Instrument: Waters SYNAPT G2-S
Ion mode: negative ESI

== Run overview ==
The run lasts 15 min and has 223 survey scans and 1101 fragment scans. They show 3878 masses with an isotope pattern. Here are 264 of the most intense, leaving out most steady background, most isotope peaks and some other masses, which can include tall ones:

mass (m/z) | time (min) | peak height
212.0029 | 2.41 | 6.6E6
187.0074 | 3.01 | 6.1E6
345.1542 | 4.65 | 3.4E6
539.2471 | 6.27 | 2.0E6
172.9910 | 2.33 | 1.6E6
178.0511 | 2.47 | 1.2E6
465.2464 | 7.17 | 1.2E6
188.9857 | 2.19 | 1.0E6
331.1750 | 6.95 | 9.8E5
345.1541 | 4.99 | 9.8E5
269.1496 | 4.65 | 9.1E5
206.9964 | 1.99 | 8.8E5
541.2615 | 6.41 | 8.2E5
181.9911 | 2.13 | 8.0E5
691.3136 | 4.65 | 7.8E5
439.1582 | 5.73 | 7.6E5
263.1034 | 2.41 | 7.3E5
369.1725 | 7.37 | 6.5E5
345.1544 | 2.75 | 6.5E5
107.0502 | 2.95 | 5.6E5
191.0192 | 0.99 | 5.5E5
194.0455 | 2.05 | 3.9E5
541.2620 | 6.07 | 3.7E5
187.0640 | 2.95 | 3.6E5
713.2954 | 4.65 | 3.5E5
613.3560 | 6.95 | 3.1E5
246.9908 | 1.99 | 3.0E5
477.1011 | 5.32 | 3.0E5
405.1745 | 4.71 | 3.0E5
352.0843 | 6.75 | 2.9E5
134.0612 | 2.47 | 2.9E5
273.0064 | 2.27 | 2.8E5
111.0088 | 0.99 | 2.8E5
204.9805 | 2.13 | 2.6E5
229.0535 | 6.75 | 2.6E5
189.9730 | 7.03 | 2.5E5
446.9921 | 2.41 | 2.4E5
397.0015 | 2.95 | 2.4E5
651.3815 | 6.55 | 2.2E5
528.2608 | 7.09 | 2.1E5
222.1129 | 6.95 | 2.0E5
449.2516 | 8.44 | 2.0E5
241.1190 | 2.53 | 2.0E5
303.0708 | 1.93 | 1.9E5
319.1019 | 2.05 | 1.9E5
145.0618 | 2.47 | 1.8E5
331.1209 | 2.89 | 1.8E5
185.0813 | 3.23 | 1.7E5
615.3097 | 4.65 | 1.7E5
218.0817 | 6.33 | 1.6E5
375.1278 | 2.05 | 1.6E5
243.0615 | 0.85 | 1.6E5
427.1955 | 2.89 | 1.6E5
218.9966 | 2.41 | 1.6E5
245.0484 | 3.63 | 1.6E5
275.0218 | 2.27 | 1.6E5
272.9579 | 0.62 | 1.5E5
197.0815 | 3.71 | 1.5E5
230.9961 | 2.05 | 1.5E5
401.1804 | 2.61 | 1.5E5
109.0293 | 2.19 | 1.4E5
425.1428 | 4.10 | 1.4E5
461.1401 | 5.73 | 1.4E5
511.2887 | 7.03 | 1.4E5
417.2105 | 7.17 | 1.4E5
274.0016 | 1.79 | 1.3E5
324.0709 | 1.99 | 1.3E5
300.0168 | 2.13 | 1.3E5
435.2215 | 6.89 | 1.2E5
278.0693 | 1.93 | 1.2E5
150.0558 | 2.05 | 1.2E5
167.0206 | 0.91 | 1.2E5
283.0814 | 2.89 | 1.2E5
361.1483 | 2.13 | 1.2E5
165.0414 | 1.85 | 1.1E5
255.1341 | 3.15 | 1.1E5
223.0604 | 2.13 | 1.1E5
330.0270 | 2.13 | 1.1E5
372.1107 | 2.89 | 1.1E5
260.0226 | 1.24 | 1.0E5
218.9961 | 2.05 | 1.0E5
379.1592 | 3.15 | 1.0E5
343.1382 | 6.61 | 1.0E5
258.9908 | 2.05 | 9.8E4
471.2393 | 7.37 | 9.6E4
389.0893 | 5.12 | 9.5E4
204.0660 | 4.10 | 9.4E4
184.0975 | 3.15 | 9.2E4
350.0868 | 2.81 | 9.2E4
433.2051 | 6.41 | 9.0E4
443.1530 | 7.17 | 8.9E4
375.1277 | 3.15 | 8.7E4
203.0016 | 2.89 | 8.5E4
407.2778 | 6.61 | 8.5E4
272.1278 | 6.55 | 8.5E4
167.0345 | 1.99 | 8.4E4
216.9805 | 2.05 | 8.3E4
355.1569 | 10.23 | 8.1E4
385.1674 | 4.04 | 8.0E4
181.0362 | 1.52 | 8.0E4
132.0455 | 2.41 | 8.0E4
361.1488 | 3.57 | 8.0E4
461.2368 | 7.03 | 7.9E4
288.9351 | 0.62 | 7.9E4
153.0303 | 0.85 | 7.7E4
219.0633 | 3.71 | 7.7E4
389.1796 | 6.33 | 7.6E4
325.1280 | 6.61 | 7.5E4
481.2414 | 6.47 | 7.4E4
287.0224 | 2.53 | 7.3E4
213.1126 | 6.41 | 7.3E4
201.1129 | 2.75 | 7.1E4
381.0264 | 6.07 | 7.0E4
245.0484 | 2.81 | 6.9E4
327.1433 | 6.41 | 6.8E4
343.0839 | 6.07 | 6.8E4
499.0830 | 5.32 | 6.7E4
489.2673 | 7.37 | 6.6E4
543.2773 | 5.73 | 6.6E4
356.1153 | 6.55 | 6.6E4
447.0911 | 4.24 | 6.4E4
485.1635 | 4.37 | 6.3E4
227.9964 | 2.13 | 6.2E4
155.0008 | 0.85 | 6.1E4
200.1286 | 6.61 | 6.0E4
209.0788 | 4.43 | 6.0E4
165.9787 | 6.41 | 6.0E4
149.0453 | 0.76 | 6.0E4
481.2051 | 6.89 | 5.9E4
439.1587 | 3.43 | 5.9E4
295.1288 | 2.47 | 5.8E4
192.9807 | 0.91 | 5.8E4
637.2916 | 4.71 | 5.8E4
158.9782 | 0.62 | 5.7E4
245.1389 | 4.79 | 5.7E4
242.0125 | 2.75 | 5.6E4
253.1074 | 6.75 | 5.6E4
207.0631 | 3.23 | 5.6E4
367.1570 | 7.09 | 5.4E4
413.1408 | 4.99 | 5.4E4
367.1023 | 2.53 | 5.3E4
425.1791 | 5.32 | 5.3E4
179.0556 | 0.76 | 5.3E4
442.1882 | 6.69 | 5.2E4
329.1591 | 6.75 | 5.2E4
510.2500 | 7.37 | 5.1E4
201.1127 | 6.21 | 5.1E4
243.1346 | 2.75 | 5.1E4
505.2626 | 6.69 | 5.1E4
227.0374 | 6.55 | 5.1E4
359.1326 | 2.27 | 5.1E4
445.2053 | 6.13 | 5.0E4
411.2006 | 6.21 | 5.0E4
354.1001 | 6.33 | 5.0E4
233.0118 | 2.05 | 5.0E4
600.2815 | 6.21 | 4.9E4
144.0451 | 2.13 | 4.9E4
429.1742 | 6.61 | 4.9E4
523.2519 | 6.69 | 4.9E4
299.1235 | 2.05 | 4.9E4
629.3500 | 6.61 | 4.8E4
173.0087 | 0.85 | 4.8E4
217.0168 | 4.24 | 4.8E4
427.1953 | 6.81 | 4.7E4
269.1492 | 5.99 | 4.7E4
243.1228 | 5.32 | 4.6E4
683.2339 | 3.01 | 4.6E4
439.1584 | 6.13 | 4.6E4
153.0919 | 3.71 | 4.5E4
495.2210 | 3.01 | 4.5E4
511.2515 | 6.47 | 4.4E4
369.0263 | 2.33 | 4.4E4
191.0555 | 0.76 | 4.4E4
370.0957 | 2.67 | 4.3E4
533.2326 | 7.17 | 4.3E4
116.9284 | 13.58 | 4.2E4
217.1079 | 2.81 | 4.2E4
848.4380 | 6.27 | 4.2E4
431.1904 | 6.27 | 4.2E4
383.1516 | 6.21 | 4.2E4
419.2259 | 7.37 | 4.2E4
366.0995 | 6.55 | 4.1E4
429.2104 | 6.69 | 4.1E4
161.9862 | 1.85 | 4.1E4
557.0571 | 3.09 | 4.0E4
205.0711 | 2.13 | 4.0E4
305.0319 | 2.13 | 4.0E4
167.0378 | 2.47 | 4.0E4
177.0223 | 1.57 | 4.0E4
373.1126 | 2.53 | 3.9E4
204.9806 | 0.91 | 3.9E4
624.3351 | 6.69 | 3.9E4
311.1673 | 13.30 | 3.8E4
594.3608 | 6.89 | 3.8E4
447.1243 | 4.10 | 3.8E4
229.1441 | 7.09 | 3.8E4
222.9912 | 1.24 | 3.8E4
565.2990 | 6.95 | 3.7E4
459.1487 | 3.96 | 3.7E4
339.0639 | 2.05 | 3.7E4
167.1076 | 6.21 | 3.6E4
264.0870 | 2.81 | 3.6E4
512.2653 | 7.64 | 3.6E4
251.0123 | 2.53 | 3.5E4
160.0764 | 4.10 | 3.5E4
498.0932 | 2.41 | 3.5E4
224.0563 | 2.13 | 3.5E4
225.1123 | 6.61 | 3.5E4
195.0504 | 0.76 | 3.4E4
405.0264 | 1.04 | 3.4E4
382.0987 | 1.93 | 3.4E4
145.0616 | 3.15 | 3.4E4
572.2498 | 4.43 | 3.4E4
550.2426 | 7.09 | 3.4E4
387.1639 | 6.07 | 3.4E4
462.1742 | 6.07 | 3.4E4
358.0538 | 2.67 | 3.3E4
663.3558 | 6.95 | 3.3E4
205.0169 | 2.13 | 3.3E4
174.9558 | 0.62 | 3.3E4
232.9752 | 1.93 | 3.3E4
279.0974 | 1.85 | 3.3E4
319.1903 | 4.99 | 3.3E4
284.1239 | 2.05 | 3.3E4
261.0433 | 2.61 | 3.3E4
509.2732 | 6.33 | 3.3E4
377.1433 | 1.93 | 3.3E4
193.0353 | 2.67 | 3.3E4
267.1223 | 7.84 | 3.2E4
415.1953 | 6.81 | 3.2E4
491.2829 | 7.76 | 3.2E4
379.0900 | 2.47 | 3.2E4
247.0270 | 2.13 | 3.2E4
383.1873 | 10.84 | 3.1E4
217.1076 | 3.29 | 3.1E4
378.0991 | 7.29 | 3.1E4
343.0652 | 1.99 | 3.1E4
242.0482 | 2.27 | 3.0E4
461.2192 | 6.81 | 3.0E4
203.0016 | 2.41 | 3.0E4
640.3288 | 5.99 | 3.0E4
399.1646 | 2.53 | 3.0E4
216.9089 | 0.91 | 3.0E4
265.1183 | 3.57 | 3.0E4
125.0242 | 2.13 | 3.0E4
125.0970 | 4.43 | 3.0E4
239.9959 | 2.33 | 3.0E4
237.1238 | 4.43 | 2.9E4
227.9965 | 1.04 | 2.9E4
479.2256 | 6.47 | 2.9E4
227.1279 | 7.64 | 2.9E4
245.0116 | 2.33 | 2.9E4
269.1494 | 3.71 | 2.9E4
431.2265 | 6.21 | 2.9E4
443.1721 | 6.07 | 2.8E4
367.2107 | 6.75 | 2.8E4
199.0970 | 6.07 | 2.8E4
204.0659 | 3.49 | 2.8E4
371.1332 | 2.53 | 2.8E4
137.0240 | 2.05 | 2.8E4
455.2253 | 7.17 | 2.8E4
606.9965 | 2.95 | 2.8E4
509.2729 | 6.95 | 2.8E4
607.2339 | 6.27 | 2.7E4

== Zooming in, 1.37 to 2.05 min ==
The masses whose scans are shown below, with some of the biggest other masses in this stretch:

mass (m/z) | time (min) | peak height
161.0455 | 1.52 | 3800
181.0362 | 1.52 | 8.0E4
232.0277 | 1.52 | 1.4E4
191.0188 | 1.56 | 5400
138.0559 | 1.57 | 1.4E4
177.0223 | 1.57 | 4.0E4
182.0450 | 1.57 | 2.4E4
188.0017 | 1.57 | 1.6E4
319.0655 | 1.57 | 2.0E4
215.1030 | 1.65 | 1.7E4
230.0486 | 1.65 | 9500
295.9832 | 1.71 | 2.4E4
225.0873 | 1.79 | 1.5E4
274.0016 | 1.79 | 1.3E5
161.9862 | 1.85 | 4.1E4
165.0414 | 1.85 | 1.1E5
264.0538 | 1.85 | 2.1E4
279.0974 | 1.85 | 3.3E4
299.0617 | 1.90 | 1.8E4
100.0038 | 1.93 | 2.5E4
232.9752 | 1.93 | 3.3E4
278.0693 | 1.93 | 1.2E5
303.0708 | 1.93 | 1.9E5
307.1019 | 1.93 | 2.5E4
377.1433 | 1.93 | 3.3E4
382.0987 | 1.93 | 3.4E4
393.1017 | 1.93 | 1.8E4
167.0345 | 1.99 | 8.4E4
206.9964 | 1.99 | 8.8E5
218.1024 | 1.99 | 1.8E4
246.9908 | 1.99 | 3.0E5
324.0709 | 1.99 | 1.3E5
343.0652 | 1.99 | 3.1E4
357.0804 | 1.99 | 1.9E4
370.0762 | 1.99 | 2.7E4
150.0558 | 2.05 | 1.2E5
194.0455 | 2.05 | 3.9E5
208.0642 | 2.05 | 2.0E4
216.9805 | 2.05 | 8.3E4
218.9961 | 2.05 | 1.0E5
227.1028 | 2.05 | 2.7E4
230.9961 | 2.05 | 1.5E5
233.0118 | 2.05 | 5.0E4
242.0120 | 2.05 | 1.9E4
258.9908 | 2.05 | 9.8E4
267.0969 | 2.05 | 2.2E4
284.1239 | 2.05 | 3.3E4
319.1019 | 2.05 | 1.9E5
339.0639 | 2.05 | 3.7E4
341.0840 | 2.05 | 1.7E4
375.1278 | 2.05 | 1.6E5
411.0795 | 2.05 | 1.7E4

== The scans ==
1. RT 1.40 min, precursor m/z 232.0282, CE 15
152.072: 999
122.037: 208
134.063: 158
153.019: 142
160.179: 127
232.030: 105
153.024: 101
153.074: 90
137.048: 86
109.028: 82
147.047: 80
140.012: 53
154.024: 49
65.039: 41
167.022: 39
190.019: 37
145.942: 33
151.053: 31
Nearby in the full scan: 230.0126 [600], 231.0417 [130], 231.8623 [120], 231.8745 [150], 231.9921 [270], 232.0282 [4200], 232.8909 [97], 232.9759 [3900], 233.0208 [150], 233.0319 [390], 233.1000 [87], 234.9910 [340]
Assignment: C8H10NO5S-; most likely C8H11NO5S as [M-H]-. No structure assigned. (p = 0.96).
Annotated peaks: 232.030 = precursor | 153.019 = C7H5O4- loss of CH5NOS | 152.072 = C8H10NO2- loss of SO3 | 65.039 = C5H5- loss of C3H5NO5S
Candidates for C8H11NO5S [M-H]-, with the chance of each: [3-(2-amino-1-hydroxyethyl)phenyl] hydrogen sulfate, NCC(O)c1cccc(OS(=O)(=O)O)c1, p=8% | dopamine 3-O-sulfate, NCCc1ccc(O)c(OS(=O)(=O)O)c1, p=7% | dopamine 4-O-sulfate, NCCc1ccc(OS(=O)(=O)O)c(O)c1, p=7% | something else, p=78%

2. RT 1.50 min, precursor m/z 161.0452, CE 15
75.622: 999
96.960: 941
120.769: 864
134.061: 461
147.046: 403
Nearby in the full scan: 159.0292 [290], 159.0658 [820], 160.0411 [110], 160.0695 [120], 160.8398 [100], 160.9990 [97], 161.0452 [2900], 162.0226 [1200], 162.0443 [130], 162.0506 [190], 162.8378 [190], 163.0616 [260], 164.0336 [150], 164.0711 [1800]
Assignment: Ion formula probably C6H9O5-. Some main peaks are unassigned, so the spectrum may be mixed.

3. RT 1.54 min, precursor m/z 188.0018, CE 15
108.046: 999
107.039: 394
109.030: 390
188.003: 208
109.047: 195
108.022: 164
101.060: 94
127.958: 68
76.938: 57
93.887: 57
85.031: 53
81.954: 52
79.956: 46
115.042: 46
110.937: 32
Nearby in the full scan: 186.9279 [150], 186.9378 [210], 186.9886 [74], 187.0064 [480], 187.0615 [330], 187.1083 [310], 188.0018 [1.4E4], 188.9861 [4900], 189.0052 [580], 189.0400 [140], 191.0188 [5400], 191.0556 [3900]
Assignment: C6H6NO4S-; most likely C6H7NO4S as [M-H]-. No structure assigned. (p = 0.96).
Annotated peaks: 188.003 = precursor | 109.030 = C6H5O2- loss of HNO2S | 108.046 = C6H6NO- loss of SO3
Candidates for C6H7NO4S [M-H]-, with the chance of each: 2-aminophenol-4-sulfonic acid, Nc1cc(S(=O)(=O)O)ccc1O, p=7% | Cc1ccc(OS(=O)(=O)O)cn1 (in silico), p=3% | something else, p=90%

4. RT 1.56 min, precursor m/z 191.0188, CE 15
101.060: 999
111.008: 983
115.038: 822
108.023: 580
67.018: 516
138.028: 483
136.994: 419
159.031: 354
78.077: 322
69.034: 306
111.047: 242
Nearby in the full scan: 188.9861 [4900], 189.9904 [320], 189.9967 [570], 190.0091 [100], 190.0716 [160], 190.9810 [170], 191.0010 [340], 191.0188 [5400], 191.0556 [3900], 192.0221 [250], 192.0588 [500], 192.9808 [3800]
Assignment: Ion formula probably C6H7O7-. A better scan would help confirm this. The spectrum may be mixed.

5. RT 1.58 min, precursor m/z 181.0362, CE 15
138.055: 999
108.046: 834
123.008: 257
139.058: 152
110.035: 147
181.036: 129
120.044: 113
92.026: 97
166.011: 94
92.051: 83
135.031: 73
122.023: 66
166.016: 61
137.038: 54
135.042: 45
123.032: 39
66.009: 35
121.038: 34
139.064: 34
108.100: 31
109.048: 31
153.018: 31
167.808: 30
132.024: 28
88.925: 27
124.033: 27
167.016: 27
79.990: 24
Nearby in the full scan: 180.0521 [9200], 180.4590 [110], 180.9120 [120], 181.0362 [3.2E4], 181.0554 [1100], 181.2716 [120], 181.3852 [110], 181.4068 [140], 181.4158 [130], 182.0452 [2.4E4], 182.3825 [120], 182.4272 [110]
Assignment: The ion is C6H5N4O3-. A better scan would help confirm this. Some main peaks are unassigned, so the spectrum may be mixed.

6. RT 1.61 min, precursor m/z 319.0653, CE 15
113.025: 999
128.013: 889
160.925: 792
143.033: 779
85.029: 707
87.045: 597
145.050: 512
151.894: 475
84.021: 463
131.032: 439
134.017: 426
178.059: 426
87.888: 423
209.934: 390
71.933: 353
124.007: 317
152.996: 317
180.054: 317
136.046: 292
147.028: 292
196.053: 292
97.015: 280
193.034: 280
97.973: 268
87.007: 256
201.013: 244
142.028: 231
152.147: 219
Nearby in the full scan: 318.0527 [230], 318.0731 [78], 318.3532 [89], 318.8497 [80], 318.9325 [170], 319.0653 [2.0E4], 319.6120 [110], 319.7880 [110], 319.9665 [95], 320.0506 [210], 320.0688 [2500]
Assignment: Ion formula probably C12H15O10-. A better scan would help confirm this. Some main peaks are unassigned, so the spectrum may be mixed.

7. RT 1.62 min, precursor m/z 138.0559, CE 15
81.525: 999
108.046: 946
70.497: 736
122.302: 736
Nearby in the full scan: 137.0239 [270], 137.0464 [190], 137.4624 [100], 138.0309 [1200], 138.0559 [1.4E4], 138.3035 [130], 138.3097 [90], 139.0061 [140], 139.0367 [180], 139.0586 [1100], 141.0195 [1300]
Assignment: The ion is C7H8NO2-. A better scan would help confirm this. Some main peaks are unassigned, so the spectrum may be mixed.

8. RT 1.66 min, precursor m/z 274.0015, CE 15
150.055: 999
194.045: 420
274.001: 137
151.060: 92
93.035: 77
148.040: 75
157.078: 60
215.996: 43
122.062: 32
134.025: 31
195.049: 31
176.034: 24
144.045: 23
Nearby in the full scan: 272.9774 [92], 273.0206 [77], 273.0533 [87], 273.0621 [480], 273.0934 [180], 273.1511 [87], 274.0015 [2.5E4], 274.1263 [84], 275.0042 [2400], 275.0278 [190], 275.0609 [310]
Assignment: Likely 4-Hydroxyhippuric acid sulfate, O=C(O)CNC(=O)c1cccc(OS(=O)(=O)O)c1 or a close isomer (C9H9NO7S, [M-H]-). (p = 0.76).
Annotated peaks: 274.001 = precursor | 215.996 = C7H6NO5S- loss of C2H2O2 | 194.045 = C9H8NO4- loss of SO3 | 150.055 = C8H8NO2- loss of CO5S | 148.040 = C8H6NO2- loss of CH2O5S | 93.035 = C6H5O- loss of C3H3NO6S
Candidates for C9H9NO7S [M-H]-, with the chance of each: 4-Hydroxyhippuric acid sulfate, O=C(O)CNC(=O)c1cccc(OS(=O)(=O)O)c1, p=44% | something else, p=56%

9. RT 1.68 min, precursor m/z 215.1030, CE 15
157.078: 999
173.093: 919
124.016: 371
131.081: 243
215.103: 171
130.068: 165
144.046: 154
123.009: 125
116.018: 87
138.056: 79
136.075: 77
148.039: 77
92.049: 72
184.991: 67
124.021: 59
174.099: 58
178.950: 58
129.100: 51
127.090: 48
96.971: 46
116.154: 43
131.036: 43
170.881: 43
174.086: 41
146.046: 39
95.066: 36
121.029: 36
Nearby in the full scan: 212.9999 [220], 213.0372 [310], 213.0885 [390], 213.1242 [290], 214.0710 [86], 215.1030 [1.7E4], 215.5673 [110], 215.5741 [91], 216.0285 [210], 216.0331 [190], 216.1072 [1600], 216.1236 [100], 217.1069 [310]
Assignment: The ion is C9H15N2O4-. A better scan would help confirm this. (p = 0.93).
Annotated peaks: 215.103 = precursor | 173.093 = C7H13N2O3- loss of C2H2O | 148.039 = C8H6NO2- | 144.046 = C9H6NO- | 138.056 = C7H8NO2- loss of C2H7NO2 | 131.081 = C5H11N2O2- loss of C4H4O2 | 131.036 = C5H7O4- loss of C4H8N2 | 92.049 = C6H6N- loss of C3H9NO4

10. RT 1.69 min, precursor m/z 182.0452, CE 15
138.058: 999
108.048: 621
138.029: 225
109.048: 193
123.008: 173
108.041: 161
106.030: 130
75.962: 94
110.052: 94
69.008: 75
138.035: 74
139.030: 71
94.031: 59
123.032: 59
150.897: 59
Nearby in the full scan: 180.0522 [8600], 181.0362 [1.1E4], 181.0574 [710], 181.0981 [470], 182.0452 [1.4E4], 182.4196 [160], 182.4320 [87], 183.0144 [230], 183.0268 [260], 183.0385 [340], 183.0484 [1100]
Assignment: C8H8NO4-; most likely C8H9NO4 as [M-H]-. No structure assigned.

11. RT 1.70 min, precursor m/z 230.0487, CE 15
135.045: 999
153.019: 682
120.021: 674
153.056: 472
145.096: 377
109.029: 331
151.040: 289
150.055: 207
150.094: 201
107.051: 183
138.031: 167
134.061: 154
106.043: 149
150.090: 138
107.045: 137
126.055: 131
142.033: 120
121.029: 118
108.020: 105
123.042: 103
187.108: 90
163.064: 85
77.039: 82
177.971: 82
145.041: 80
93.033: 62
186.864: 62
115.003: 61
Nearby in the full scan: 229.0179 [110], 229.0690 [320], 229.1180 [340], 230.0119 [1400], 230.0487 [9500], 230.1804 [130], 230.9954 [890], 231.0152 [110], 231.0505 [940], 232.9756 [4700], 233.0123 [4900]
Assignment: C9H12NO4S-; most likely C9H13NO4S as [M-H]-. No structure assigned. A better scan would help confirm this. (p = 0.82).
Annotated peaks: 153.056 = C8H9O3- loss of CH3NOS | 153.019 = C7H5O4- loss of C2H7NS | 151.040 = C8H7O3- loss of CH5NOS | 150.055 = C8H8NO2- loss of CH4O2S | 142.033 = C6H8NOS- loss of C3H4O3 | 135.045 = C8H7O2- loss of CH5NO2S | 134.061 = C8H8NO- loss of CH4O3S | 126.055 = C6H8NO2- loss of C3H4O2S | 121.029 = C7H5O2- loss of C2H7NO2S | 115.003 = C4H3O4- loss of C5H9NS | 109.029 = C6H5O2- loss of C3H7NO2S | 107.051 = C7H7O- loss of C2H5NO3S | 93.033 = C6H5O- loss of C3H7NO3S | 77.039 = C6H5- loss of C3H7NO4S
Candidates for C9H13NO4S [M-H]-, with the chance of each: CN(C)Cc1cccc(OS(=O)(=O)O)c1 (in silico), p=10% | something else, p=90%

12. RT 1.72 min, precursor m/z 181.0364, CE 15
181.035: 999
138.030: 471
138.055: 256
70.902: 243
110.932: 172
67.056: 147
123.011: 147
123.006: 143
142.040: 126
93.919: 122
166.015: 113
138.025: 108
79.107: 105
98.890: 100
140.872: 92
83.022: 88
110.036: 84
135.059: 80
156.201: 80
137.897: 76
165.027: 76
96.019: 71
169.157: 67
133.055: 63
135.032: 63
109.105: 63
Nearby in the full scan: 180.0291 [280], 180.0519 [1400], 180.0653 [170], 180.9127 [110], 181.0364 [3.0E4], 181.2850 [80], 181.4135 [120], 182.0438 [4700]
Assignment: Ion formula probably C6H5N4O3-. Some main peaks are unassigned, so the spectrum may be mixed.

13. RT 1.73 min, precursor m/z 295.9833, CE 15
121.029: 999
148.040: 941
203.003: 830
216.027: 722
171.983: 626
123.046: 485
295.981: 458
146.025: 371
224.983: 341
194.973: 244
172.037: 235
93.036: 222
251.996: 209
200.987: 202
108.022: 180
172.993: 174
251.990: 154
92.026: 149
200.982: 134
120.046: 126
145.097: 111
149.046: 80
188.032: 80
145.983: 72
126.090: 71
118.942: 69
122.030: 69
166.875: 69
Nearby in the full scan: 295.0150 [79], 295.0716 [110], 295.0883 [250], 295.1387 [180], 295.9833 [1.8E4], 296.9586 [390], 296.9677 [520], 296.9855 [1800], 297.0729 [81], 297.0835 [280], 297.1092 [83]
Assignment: Neutral losses: SO3 to 216.027. Formula candidates: C12H7FNO3S2-, score 0.23.

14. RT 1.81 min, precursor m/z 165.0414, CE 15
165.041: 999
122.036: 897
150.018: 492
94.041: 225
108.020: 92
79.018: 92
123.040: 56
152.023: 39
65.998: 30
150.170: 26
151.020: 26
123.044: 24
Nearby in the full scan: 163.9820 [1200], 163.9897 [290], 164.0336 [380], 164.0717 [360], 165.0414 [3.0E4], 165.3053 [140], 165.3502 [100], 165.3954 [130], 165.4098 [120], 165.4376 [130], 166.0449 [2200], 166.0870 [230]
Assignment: The ion is C6H5N4O2-. (p = 0.98).
Annotated peaks: 165.041 = precursor | 122.036 = C5H4N3O- loss of HNCO | 108.020 = C4H2N3O- loss of C2H3NO | 94.041 = C4H4N3- loss of C2HNO2

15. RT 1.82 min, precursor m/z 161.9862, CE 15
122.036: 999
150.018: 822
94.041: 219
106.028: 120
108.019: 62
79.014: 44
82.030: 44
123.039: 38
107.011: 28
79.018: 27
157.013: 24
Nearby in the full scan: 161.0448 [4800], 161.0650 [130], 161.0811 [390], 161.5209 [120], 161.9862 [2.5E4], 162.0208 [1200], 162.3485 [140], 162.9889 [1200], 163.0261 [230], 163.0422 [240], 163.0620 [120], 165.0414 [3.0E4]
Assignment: The ion is C4H4NO4S-. Some main peaks are unassigned, so the spectrum may be mixed.

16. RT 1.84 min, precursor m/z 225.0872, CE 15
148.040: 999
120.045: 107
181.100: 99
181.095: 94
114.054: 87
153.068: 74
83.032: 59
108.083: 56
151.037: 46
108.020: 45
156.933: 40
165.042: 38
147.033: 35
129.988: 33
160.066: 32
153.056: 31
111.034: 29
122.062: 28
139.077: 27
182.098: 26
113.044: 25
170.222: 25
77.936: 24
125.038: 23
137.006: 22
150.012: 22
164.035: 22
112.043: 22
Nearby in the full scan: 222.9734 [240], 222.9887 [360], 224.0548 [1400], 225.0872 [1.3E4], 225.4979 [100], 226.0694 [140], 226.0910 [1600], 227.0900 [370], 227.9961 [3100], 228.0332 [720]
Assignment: Formula candidates: C10H13N2O4-, score 0.53. Top candidate: [M-H]- of C10H14N2O4. Under C10H13N2O4-: peaks explained: 153.068 C7H9N2O2-, 148.040 C8H6NO2-, 120.045 C7H6NO-, 114.054 C5H8NO2-.

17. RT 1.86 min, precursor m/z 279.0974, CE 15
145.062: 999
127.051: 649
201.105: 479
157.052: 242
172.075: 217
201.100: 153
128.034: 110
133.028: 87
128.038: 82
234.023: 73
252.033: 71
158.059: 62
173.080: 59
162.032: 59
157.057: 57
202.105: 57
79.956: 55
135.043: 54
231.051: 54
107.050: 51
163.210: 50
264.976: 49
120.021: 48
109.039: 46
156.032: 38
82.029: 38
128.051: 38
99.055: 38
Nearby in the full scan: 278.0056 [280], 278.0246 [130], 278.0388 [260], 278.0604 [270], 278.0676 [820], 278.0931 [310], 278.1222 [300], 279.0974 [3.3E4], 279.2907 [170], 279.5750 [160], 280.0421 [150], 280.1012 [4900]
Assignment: C13H15N2O5-; most likely C13H16N2O5 as [M-H]-. No structure assigned. (p = 0.84).
Annotated peaks: 172.075 = C11H10NO- loss of C2H5NO4 | 145.062 = C5H9N2O3- loss of C8H6O2 | 133.028 = C8H5O2- loss of C5H10N2O3 | 128.034 = C5H6NO3- loss of C8H9NO2 | 127.051 = C5H7N2O2- loss of C8H8O3 | 107.050 = C7H7O- loss of C6H8N2O4
Candidates for C13H16N2O5 [M-H]-, with the chance of each: 3-hydroxyphenylacetoylglutamine, NC(=O)CCC(NC(=O)Cc1cccc(O)c1)C(=O)O, p=13% | NC(=O)CCC(NC(=O)Cc1ccc(O)cc1)C(=O)O (in silico), p=5% | something else, p=82%

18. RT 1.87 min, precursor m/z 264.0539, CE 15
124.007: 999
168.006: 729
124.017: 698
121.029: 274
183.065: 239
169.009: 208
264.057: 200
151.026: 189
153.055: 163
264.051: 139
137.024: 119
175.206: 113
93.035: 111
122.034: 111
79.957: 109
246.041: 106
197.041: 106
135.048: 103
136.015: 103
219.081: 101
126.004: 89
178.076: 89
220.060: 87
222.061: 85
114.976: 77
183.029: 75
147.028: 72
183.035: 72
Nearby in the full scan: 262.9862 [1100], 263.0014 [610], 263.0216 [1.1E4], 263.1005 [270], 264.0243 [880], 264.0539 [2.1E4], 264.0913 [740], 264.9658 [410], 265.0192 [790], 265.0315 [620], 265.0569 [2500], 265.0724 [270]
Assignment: Formula candidates: C9H14NO6S-, score 0.57. Top candidate: [M-H]- of C9H15NO6S. Under C9H14NO6S-: fragments: 183.065 C9H11O4-, 183.029 C8H7O5-, 153.055 C8H9O3-, 151.026 C4H7O6-, 137.024 C7H5O3-, 135.048 C5H11O2S-, 126.004 CH4NO6-, 124.007 C2H6NO3S-, 121.029 C7H5O2-, 93.035 C6H5O-.

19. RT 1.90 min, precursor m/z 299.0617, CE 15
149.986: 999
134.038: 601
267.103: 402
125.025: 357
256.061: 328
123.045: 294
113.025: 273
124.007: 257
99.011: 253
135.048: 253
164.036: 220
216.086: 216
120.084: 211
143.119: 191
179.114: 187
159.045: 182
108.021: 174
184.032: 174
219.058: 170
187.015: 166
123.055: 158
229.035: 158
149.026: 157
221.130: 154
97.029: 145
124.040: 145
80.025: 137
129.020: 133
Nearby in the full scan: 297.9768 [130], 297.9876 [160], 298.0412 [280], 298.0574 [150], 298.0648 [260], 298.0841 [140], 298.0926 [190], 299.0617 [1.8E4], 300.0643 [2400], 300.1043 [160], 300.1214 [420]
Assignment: Ion formula probably C10H11N4O7-. A better scan would help confirm this. Some main peaks are unassigned, so the spectrum may be mixed.

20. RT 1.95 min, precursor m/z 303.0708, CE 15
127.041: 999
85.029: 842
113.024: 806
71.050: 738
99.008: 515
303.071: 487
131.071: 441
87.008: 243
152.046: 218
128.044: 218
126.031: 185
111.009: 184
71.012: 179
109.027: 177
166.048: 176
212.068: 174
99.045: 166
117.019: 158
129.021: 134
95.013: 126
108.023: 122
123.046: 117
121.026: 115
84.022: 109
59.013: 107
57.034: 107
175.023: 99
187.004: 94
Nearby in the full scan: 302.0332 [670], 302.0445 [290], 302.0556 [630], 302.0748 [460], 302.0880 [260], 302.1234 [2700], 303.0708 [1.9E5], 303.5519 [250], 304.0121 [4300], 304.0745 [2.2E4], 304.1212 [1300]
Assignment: Ion formula probably C12H15O9-. A better scan would help confirm this. (p = 0.80).
Annotated peaks: 303.071 = precursor | 131.071 = C6H11O3- loss of C6H4O6 | 127.041 = C6H7O3- loss of C6H8O6 | 123.046 = C7H7O2- loss of C5H8O7 | 117.019 = C4H5O4- loss of C8H10O5 | 113.024 = C5H5O3- loss of C7H10O6 | 111.009 = C5H3O3- loss of C7H12O6 | 99.045 = C5H7O2- | 99.008 = C4H3O3- | 95.013 = C5H3O2- | 87.008 = C3H3O3- | 85.029 = C4H5O2- | 71.050 = C4H7O- | 59.013 = C2H3O2- | 57.034 = C3H5O-

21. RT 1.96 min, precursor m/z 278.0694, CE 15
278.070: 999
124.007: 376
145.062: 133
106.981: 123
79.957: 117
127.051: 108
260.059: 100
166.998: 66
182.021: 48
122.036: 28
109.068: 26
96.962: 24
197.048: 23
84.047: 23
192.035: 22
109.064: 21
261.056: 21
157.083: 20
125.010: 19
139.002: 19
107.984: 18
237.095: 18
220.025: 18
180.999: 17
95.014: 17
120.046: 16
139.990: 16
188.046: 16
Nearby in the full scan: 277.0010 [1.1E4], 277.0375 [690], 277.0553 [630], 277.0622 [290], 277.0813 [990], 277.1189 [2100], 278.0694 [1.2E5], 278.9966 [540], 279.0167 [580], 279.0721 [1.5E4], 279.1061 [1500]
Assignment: Ion formula probably C10H16NO6S-. (p = 0.58).
Annotated peaks: 278.070 = precursor | 260.059 = C10H14NO5S- loss of H2O | 197.048 = C6H13O5S- loss of C4H3NO | 124.007 = C2H6NO3S- loss of C8H10O3 | 120.046 = C7H6NO- | 106.981 = C2H3O3S- loss of C8H13NO3 | 95.014 = C5H3O2- loss of C5H13NO4S

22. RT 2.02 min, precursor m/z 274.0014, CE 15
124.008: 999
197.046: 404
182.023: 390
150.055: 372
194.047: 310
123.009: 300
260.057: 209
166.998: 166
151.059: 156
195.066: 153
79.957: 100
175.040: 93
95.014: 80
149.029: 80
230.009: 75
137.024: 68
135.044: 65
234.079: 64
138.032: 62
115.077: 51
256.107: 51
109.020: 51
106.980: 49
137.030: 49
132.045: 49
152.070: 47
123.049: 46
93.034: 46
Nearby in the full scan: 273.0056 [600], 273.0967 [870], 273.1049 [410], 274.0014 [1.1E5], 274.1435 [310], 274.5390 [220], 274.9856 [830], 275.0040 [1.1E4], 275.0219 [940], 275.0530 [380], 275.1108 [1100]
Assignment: The ion is C9H8NO7S-.

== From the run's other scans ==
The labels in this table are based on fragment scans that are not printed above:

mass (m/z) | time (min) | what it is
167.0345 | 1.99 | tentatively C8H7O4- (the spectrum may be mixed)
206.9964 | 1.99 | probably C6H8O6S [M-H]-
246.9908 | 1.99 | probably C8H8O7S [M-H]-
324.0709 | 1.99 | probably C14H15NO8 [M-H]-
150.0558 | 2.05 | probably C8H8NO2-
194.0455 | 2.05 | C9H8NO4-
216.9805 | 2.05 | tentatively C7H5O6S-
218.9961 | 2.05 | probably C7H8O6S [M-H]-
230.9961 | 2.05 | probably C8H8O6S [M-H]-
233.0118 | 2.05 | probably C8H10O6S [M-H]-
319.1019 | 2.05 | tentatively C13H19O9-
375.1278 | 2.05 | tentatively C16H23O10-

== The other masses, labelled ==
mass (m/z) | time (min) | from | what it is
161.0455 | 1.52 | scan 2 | tentatively C6H9O5- (the spectrum may be mixed)
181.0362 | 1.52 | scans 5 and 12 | probably C6H5N4O3- (the spectrum may be mixed)
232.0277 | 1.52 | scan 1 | probably C8H11NO5S [M-H]-
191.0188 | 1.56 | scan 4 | tentatively C6H7O7- (the spectrum may be mixed)
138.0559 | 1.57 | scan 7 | probably C7H8NO2- (the spectrum may be mixed)
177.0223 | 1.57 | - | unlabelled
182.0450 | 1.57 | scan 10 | probably C8H9NO4 [M-H]-
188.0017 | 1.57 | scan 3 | probably C6H7NO4S [M-H]-
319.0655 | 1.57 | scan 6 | tentatively C12H15O10- (the spectrum may be mixed)
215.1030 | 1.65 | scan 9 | probably C9H15N2O4-
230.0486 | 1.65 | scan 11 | probably C9H13NO4S [M-H]-
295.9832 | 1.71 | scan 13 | unlabelled
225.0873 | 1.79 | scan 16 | unlabelled
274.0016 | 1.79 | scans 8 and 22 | likely 4-Hydroxyhippuric acid sulfate or an isomer, C9H9NO7S [M-H]-
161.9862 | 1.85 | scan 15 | probably C4H4NO4S- (the spectrum may be mixed)
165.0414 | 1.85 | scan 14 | C6H5N4O2-
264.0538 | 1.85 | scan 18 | unlabelled
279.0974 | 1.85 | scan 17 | probably C13H16N2O5 [M-H]-
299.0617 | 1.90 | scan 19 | tentatively C10H11N4O7- (the spectrum may be mixed)
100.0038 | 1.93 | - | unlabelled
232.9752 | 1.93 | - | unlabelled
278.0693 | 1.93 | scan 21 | tentatively C10H16NO6S-
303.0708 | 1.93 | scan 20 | tentatively C12H15O9-
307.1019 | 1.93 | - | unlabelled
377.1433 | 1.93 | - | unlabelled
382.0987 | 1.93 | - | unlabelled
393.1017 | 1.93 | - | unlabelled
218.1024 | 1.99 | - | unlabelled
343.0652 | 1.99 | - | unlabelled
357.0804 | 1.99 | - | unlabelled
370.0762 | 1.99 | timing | probably [M+HCOO]- of the molecule that gives 324.0709 (C14H15NO8)
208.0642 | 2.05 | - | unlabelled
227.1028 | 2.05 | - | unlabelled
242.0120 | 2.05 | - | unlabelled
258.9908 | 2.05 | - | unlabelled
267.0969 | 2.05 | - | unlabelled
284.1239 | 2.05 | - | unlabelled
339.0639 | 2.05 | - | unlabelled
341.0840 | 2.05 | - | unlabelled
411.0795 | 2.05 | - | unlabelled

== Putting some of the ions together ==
- At 1.99 min, 2 masses probably come from one molecule, C14H15NO8: 324.0709 [M-H]- and 370.0762 [M+HCOO]-.